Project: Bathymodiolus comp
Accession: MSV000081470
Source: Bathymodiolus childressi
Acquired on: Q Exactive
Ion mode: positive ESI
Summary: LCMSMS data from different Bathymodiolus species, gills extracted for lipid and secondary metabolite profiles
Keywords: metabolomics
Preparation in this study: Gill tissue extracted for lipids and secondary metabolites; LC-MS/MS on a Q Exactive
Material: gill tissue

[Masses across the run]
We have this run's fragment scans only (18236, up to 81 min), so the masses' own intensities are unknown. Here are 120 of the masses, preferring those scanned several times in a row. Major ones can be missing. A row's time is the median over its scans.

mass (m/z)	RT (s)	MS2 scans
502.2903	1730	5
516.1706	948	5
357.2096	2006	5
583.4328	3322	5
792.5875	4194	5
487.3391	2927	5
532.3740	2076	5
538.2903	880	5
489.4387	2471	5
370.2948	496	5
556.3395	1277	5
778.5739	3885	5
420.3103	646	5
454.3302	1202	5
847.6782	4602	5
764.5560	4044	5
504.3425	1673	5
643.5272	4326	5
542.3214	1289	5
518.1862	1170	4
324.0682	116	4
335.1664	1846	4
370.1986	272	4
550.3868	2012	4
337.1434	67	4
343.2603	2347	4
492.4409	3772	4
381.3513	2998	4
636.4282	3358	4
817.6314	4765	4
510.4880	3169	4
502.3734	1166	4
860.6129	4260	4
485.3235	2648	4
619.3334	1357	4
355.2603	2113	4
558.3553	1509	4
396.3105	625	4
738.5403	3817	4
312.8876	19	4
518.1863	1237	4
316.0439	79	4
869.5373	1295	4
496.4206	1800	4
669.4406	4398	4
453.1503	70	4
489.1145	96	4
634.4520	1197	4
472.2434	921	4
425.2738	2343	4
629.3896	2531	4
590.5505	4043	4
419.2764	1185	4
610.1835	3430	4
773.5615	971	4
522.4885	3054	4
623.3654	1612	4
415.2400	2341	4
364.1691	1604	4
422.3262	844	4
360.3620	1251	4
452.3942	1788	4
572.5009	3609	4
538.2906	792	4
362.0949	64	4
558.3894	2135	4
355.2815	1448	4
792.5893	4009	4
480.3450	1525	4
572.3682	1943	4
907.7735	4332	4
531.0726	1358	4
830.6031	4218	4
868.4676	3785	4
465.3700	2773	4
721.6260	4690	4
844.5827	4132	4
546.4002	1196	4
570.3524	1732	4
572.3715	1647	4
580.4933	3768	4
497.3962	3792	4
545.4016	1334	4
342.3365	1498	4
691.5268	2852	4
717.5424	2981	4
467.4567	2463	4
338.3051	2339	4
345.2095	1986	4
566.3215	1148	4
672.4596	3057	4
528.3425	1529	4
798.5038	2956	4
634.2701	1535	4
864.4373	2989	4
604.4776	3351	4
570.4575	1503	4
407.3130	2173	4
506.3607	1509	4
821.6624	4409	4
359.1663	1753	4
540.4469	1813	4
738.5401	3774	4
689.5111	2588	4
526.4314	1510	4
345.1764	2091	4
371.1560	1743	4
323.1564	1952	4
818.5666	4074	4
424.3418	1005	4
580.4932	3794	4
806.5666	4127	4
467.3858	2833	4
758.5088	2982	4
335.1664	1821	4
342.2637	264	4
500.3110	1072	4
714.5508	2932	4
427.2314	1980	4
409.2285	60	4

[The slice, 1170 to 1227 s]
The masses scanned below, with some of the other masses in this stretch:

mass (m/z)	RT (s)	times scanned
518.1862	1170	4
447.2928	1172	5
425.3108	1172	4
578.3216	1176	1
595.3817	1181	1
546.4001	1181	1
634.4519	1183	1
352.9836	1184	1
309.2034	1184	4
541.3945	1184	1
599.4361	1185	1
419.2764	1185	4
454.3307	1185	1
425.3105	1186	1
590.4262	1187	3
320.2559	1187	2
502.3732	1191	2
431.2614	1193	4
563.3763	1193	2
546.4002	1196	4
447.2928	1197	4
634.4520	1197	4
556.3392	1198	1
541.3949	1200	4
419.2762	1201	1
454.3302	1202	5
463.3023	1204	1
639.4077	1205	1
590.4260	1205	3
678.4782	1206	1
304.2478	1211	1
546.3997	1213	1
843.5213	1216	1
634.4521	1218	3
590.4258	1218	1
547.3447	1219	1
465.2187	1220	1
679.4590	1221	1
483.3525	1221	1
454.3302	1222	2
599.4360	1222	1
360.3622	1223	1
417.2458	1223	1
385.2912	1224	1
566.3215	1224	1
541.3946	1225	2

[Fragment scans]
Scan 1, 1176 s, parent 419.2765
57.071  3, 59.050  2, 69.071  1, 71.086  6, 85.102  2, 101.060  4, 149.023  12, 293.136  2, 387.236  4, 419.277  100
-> Fragments with one fitting formula: 149.023 C8H5O3+, 101.060 C5H9O2+, 85.102 C6H13+, 71.086 C5H11+, 69.071 C5H9+, 59.050 C3H7O+, 57.071 C4H9+. Often a marker: 149.023 (phthalate); isomers are possible.

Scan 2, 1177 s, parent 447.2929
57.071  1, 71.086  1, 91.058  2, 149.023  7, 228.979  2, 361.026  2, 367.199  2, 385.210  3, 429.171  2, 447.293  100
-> Ion formula C21H44NaO8+; adduct and structure open. Another ion of the same compound would help confirm this.

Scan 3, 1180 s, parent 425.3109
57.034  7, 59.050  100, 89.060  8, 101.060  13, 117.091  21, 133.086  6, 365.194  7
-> [M+H]+ of C21H44O8, probably PPG (7), CC(O)COC(C)COC(C)COC(C)COC(C)COC(C)COC(C)CO. Likely class: Organooxygen compounds.
Structure candidates for C21H44O8 [M+H]+, most likely first: PPG (7), CC(O)COC(C)COC(C)COC(C)COC(C)COC(C)COC(C)CO, p=71%; none of these, p=29%
Peak assignments: 133.086 C6H13O3+; 117.091 C6H13O2+; 101.060 C5H9O2+; 89.060 C4H9O2+; 59.050 C3H7O+; 57.034 C3H5O+

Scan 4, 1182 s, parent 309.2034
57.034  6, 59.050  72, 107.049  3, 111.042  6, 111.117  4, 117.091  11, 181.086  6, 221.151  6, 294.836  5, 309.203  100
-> [M+Na]+ of C16H30O4; best candidate, uncertain: 2,2,4-Trimethyl-1,3-pentadienol diisobutyrate, CC(C)C(=O)OCC(C)(C)C(OC(=O)C(C)C)C(C)C.
Structure candidates for C16H30O4 [M+Na]+, most likely first: 2,2,4-Trimethyl-1,3-pentadienol diisobutyrate, CC(C)C(=O)OCC(C)(C)C(OC(=O)C(C)C)C(C)C, p=51%; none of these, p=49%
Peak assignments: 309.203 precursor; 117.091 C6H13O2+; 111.117 C8H15+; 111.042 C4H8NaO2+; 107.049 C7H7O+; 59.050 C3H7O+; 57.034 C3H5O+

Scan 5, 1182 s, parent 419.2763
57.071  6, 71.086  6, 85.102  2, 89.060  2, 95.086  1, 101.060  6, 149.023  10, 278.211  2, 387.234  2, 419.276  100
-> Fragments with one fitting formula: 149.023 C8H5O3+, 101.060 C5H9O2+, 95.086 C7H11+, 89.060 C4H9O2+, 85.102 C6H13+, 71.086 C5H11+. Often a marker: 149.023 (phthalate), 89.060 (polyethylene glycol unit); isomers are possible.

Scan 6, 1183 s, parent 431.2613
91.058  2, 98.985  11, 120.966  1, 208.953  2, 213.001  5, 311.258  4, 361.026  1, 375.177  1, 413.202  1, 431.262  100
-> Likely formula C20H40O8 ([M+Na]+, ion C20H40NaO8+). Another ion of the same compound would help confirm this.
Peak assignments: 431.262 precursor; 311.258 C19H35O3+

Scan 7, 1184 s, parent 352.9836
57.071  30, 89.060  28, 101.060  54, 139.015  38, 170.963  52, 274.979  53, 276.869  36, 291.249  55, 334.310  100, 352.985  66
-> Fragments with one fitting formula: 101.060 C5H9O2+, 89.060 C4H9O2+. Often a marker: 89.060 (polyethylene glycol unit); isomers are possible.

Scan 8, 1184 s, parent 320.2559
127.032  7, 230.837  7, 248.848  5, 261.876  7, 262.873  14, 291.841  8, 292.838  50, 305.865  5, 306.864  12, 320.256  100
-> No confident match or formula.

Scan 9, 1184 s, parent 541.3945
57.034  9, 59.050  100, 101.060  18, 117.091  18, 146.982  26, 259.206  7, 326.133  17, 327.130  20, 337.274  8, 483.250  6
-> [M+H]+ of C27H56O10; best candidate, uncertain: PPG (9), CC(O)COC(C)COC(C)COC(C)COC(C)COC(C)COC(C)COC(C)COC(C)CO. Likely class: Organooxygen compounds.
Structure candidates for C27H56O10 [M+H]+, most likely first: PPG (9), CC(O)COC(C)COC(C)COC(C)COC(C)COC(C)COC(C)COC(C)COC(C)CO, p=69%; none of these, p=31%
Peak assignments: 259.206 C18H27O+; 117.091 C6H13O2+; 101.060 C5H9O2+; 59.050 C3H7O+; 57.034 C3H5O+

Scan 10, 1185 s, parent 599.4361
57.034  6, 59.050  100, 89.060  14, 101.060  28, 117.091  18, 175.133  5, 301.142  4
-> Tentatively CC(O)COC(C)COC(C)COC(C)COC(C)COCC(C)OCC(C)OCC(C)OCC(C)OCC(C)O or a related isomer (C30H62O11, [M+H]+). Likely class: Organooxygen compounds.
Peak assignments: 175.133 C9H19O3+; 117.091 C6H13O2+; 101.060 C5H9O2+; 89.060 C4H9O2+; 59.050 C3H7O+; 57.034 C3H5O+

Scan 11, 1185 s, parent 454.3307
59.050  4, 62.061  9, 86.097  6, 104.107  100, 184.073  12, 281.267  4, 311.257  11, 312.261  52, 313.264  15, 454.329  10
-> Tentatively the lipid LPC O-14:0 (C22H48NO6P, [M+H]+).
Peak assignments: 454.329 precursor; 184.073 C5H15NO4P+; 104.107 C5H14NO+; 86.097 C5H12N+; 62.061 C2H8NO+; 59.050 C3H7O+

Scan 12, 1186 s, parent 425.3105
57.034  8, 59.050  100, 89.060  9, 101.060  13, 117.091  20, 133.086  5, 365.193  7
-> [M+H]+ of C21H44O8, probably PPG (7), CC(O)COC(C)COC(C)COC(C)COC(C)COC(C)COC(C)CO. Likely class: Organooxygen compounds.
Structure candidates for C21H44O8 [M+H]+, most likely first: PPG (7), CC(O)COC(C)COC(C)COC(C)COC(C)COC(C)COC(C)CO, p=71%; none of these, p=29%
Peak assignments: 133.086 C6H13O3+; 117.091 C6H13O2+; 101.060 C5H9O2+; 89.060 C4H9O2+; 59.050 C3H7O+; 57.034 C3H5O+

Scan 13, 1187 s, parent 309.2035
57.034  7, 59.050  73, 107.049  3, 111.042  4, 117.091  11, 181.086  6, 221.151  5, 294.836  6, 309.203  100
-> [M+Na]+ of C16H30O4; best candidate, uncertain: 2,2,4-Trimethyl-1,3-pentadienol diisobutyrate, CC(C)C(=O)OCC(C)(C)C(OC(=O)C(C)C)C(C)C.
Structure candidates for C16H30O4 [M+Na]+, most likely first: 2,2,4-Trimethyl-1,3-pentadienol diisobutyrate, CC(C)C(=O)OCC(C)(C)C(OC(=O)C(C)C)C(C)C, p=52%; none of these, p=48%
Peak assignments: 309.203 precursor; 221.151 C12H22NaO2+; 117.091 C6H13O2+; 111.042 C4H8NaO2+; 107.049 C7H7O+; 59.050 C3H7O+; 57.034 C3H5O+

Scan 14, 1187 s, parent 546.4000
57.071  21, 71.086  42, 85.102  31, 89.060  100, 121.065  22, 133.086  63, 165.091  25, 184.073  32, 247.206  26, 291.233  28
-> Fragments with one fitting formula: 121.065 C8H9O+, 89.060 C4H9O2+, 85.102 C6H13+, 71.086 C5H11+. Often a marker: 89.060 (polyethylene glycol unit); isomers are possible.

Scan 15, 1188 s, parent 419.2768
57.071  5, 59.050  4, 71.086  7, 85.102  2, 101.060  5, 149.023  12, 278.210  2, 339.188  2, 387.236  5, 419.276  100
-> Fragments with one fitting formula: 149.023 C8H5O3+, 101.060 C5H9O2+, 85.102 C6H13+, 71.086 C5H11+, 59.050 C3H7O+. Often a marker: 149.023 (phthalate); isomers are possible.

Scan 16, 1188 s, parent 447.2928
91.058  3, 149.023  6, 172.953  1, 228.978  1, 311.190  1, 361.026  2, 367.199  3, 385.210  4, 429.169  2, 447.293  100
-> Ion formula C21H44NaO8+; adduct and structure open. Another ion of the same compound would help confirm this.

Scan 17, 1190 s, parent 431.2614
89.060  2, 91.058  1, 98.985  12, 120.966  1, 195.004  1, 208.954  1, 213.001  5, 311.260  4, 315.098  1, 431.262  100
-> Likely formula C20H40O8 ([M+Na]+, ion C20H40NaO8+). Likely class: Carboxylic acids and derivatives. Another ion of the same compound would help confirm this.
Peak assignments: 431.262 precursor; 311.260 C19H35O3+; 89.060 C4H9O2+

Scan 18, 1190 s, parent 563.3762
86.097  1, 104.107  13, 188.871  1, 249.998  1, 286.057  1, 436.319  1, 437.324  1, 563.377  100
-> Ion formula C27H56NaO10+; adduct and structure open. Another ion of the same compound would help confirm this.

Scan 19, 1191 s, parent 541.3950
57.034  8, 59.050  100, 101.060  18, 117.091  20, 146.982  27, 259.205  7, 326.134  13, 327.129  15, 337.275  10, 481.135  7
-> [M+H]+ of C27H56O10; best candidate, uncertain: PPG (9), CC(O)COC(C)COC(C)COC(C)COC(C)COC(C)COC(C)COC(C)COC(C)CO. Likely class: Organooxygen compounds.
Structure candidates for C27H56O10 [M+H]+, most likely first: PPG (9), CC(O)COC(C)COC(C)COC(C)COC(C)COC(C)COC(C)COC(C)COC(C)CO, p=70%; none of these, p=30%
Peak assignments: 117.091 C6H13O2+; 101.060 C5H9O2+; 59.050 C3H7O+; 57.034 C3H5O+

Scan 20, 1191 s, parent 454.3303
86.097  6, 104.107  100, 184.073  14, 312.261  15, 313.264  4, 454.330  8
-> Probably LPC O-14:0, C22H48NO6P, as [M+H]+.
Peak assignments: 454.330 precursor; 184.073 C5H15NO4P+; 104.107 C5H14NO+; 86.097 C5H12N+

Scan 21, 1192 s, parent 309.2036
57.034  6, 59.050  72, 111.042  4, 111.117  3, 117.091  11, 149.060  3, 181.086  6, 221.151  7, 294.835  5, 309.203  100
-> [M+Na]+ of C16H30O4; best candidate, uncertain: 2,2,4-Trimethyl-1,3-pentadienol diisobutyrate, CC(C)C(=O)OCC(C)(C)C(OC(=O)C(C)C)C(C)C.
Structure candidates for C16H30O4 [M+Na]+, most likely first: 2,2,4-Trimethyl-1,3-pentadienol diisobutyrate, CC(C)C(=O)OCC(C)(C)C(OC(=O)C(C)C)C(C)C, p=52%; none of these, p=48%
Peak assignments: 309.203 precursor; 221.151 C12H22NaO2+; 117.091 C6H13O2+; 111.117 C8H15+; 111.042 C4H8NaO2+; 59.050 C3H7O+; 57.034 C3H5O+

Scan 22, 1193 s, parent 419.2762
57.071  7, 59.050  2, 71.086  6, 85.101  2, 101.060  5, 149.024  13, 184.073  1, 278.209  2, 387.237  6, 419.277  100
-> Fragments with one fitting formula: 101.060 C5H9O2+, 85.101 C6H13+, 71.086 C5H11+, 57.071 C4H9+.

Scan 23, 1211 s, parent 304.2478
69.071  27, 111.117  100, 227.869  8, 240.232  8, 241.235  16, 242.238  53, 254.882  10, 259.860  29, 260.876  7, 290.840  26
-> [M+NH4]+ of C16H30O4; best candidate, uncertain: 2,2,4-Trimethyl-1,3-pentadienol diisobutyrate, CC(C)C(=O)OCC(C)(C)C(OC(=O)C(C)C)C(C)C.
Structure candidates for C16H30O4 [M+NH4]+, most likely first: 2,2,4-Trimethyl-1,3-pentadienol diisobutyrate, CC(C)C(=O)OCC(C)(C)C(OC(=O)C(C)C)C(C)C, p=69%; (3-butanoyloxy-2,2,4-trimethylpentyl) butanoate, CCCC(=O)OCC(C)(C)C(OC(=O)CCC)C(C)C, p=5%; none of these, p=26%
Peak assignments: 240.232 C15H30NO+; 111.117 C8H15+; 69.071 C5H9+

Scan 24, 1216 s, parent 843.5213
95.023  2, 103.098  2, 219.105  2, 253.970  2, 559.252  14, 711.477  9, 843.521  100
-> [M+H]+ of C43H74N2O14; best candidate, uncertain: Spiramycin, COC1C(O)CC(=O)OC(C)CC=CC=CC(OC2CCC(N(C)C)C(C)O2)C(C)CC(CC=O)C1OC1OC(C)C(OC2CC(C)(O)C(O)C(C)O2)C(N(C)C)C1O.
Structure candidates for C43H74N2O14 [M+H]+, most likely first: Spiramycin, COC1C(O)CC(=O)OC(C)CC=CC=CC(OC2CCC(N(C)C)C(C)O2)C(C)CC(CC=O)C1OC1OC(C)C(OC2CC(C)(O)C(O)C(C)O2)C(N(C)C)C1O, p=63%; none of these, p=37%
Peak assignments: 843.521 precursor; 559.252 C25H39N2O12+; 219.105 C16H13N+•; 95.023 C4H3N2O+

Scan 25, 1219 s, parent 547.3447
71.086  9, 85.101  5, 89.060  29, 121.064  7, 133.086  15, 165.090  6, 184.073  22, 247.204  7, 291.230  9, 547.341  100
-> Fragments with one fitting formula: 133.086 C6H13O3+, 89.060 C4H9O2+, 85.101 C6H13+, 71.086 C5H11+. Often a marker: 133.086 (polyethylene glycol unit), 89.060 (polyethylene glycol unit); isomers are possible.

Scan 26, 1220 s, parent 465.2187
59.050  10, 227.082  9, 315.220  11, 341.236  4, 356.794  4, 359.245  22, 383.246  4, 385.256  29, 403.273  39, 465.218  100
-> Fragments with one fitting formula: 59.050 C3H7O+.

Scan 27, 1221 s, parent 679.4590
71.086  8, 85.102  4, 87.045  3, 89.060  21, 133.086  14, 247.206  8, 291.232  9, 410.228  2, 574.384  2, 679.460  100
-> [M+Na]+ of C33H68O12, probably PPG (11), CC(O)COC(C)COC(C)COC(C)COC(C)COC(C)COC(C)COC(C)COC(C)COC(C)COC(C)CO. Likely class: Organooxygen compounds. Another ion of the same compound would help confirm this.
Peak assignments: 679.460 precursor; 291.232 C19H31O2+; 247.206 C17H27O+; 133.086 C6H13O3+; 89.060 C4H9O2+; 87.045 C4H7O2+; 85.102 C6H13+; 71.086 C5H11+

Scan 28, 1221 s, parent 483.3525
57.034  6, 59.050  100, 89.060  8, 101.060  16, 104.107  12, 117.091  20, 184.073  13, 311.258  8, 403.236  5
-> Likely formula C24H50O9 ([M+H]+, ion C24H51O9+). Likely class: Organooxygen compounds.
Peak assignments: 117.091 C6H13O2+; 101.060 C5H9O2+; 89.060 C4H9O2+; 59.050 C3H7O+; 57.034 C3H5O+

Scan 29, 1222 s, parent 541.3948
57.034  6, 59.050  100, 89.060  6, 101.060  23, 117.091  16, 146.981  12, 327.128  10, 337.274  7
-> [M+H]+ of C27H56O10; best candidate, uncertain: PPG (9), CC(O)COC(C)COC(C)COC(C)COC(C)COC(C)COC(C)COC(C)COC(C)CO. Likely class: Organooxygen compounds.
Structure candidates for C27H56O10 [M+H]+, most likely first: PPG (9), CC(O)COC(C)COC(C)COC(C)COC(C)COC(C)COC(C)COC(C)COC(C)CO, p=69%; none of these, p=31%
Peak assignments: 117.091 C6H13O2+; 101.060 C5H9O2+; 89.060 C4H9O2+; 59.050 C3H7O+; 57.034 C3H5O+

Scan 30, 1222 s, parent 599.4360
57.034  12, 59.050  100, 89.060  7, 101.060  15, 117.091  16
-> Tentatively CC(O)COC(C)COC(C)COC(C)COC(C)COCC(C)OCC(C)OCC(C)OCC(C)OCC(C)O or a related isomer (C30H62O11, [M+H]+). Likely class: Organooxygen compounds.
Peak assignments: 117.091 C6H13O2+; 101.060 C5H9O2+; 89.060 C4H9O2+; 59.050 C3H7O+; 57.034 C3H5O+

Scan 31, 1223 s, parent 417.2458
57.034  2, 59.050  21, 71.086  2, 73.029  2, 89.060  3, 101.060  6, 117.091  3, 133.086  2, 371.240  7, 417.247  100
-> Fragments with one fitting formula: 117.091 C6H13O2+, 101.060 C5H9O2+, 89.060 C4H9O2+, 73.029 C3H5O2+, 71.086 C5H11+.

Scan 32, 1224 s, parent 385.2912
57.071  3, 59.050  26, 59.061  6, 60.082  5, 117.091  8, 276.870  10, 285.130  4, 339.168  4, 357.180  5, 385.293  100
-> Fragments with one fitting formula: 117.091 C6H13O2+, 59.061 C2H7N2+, 57.071 C4H9+.

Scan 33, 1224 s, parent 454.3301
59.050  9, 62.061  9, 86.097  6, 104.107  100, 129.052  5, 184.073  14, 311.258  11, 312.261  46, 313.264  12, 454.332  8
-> Tentatively the lipid LPC O-14:0 (C22H48NO6P, [M+H]+). This scan alone may not settle the call.
Peak assignments: 454.332 precursor; 311.258 C19H35O3+; 184.073 C5H15NO4P+; 104.107 C5H14NO+; 86.097 C5H12N+; 62.061 C2H8NO+; 59.050 C3H7O+

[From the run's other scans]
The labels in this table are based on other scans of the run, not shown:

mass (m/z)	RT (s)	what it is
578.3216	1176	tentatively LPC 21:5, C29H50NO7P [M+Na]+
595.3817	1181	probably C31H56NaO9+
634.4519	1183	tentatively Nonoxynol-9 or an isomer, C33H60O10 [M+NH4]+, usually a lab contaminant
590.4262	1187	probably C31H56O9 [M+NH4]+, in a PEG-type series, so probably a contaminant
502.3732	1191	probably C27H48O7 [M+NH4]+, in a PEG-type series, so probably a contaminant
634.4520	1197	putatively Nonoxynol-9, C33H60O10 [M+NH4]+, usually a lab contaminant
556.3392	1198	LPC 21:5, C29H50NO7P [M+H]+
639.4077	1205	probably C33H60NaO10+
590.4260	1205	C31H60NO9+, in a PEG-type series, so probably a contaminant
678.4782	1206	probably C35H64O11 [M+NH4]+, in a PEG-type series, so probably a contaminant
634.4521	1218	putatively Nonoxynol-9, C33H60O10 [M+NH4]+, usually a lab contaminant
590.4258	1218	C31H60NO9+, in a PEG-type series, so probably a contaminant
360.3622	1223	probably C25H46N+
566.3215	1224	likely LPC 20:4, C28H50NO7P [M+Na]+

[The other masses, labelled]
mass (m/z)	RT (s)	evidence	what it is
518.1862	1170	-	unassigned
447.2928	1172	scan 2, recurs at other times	probably C21H44NaO8+ (perhaps background, or a peak's tail)
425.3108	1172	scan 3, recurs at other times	likely PPG (7), C21H44O8 [M+H]+, usually a lab contaminant (perhaps background, or a peak's tail)
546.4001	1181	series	probably an ethoxylated polymer, in a series with steps of C2H4O
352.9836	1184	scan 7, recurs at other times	unassigned (perhaps background, or a peak's tail)
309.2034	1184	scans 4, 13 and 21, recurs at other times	tentatively 2,2,4-Trimethyl-1,3-pentadienol diisobutyrate, C16H30O4 [M+Na]+, usually a lab contaminant (perhaps background, or a peak's tail)
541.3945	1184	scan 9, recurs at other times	tentatively PPG (9), C27H56O10 [M+H]+, usually a lab contaminant (perhaps background, or a peak's tail)
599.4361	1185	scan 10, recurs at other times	tentatively CC(O)COC(C)COC(C)COC(C)COC(C)COCC(C)OCC(C)OCC(C)OCC(C)OCC(C)O or an isomer, C30H62O11 [M+H]+, usually a lab contaminant (perhaps background, or a peak's tail)
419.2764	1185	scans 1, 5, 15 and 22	unassigned
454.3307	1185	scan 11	tentatively LPC O-14:0, C22H48NO6P [M+H]+
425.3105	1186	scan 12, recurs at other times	likely PPG (7), C21H44O8 [M+H]+, usually a lab contaminant (perhaps background, or a peak's tail)
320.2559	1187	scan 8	unassigned
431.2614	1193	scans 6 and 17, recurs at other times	probably C20H40O8 [M+Na]+ (perhaps background, or a peak's tail)
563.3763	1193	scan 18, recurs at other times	probably C27H56NaO10+ (perhaps background, or a peak's tail)
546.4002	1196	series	probably an ethoxylated polymer, in a series with steps of C2H4O
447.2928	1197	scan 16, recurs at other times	probably C21H44NaO8+ (perhaps background, or a peak's tail)
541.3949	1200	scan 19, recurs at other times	tentatively PPG (9), C27H56O10 [M+H]+, usually a lab contaminant (perhaps background, or a peak's tail)
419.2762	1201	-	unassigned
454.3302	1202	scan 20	likely LPC O-14:0, C22H48NO6P [M+H]+
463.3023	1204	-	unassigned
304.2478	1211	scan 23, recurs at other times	tentatively 2,2,4-Trimethyl-1,3-pentadienol diisobutyrate, C16H30O4 [M+NH4]+, usually a lab contaminant (perhaps background, or a peak's tail)
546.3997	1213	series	probably an ethoxylated polymer, in a series with steps of C2H4O
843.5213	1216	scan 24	tentatively Spiramycin, C43H74N2O14 [M+H]+
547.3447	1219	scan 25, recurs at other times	unassigned (perhaps background, or a peak's tail)
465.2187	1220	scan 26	unassigned
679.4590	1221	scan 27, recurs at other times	likely PPG (11), C33H68O12 [M+Na]+, usually a lab contaminant (perhaps background, or a peak's tail)
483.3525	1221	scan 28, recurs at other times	probably C24H50O9 [M+H]+ (perhaps background, or a peak's tail)
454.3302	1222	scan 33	tentatively LPC O-14:0, C22H48NO6P [M+H]+
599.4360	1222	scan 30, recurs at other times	tentatively CC(O)COC(C)COC(C)COC(C)COC(C)COCC(C)OCC(C)OCC(C)OCC(C)OCC(C)O or an isomer, C30H62O11 [M+H]+, usually a lab contaminant (perhaps background, or a peak's tail)
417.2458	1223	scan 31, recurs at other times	unassigned (perhaps background, or a peak's tail)
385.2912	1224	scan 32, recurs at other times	unassigned (perhaps background, or a peak's tail)
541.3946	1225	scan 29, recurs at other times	tentatively PPG (9), C27H56O10 [M+H]+, usually a lab contaminant (perhaps background, or a peak's tail)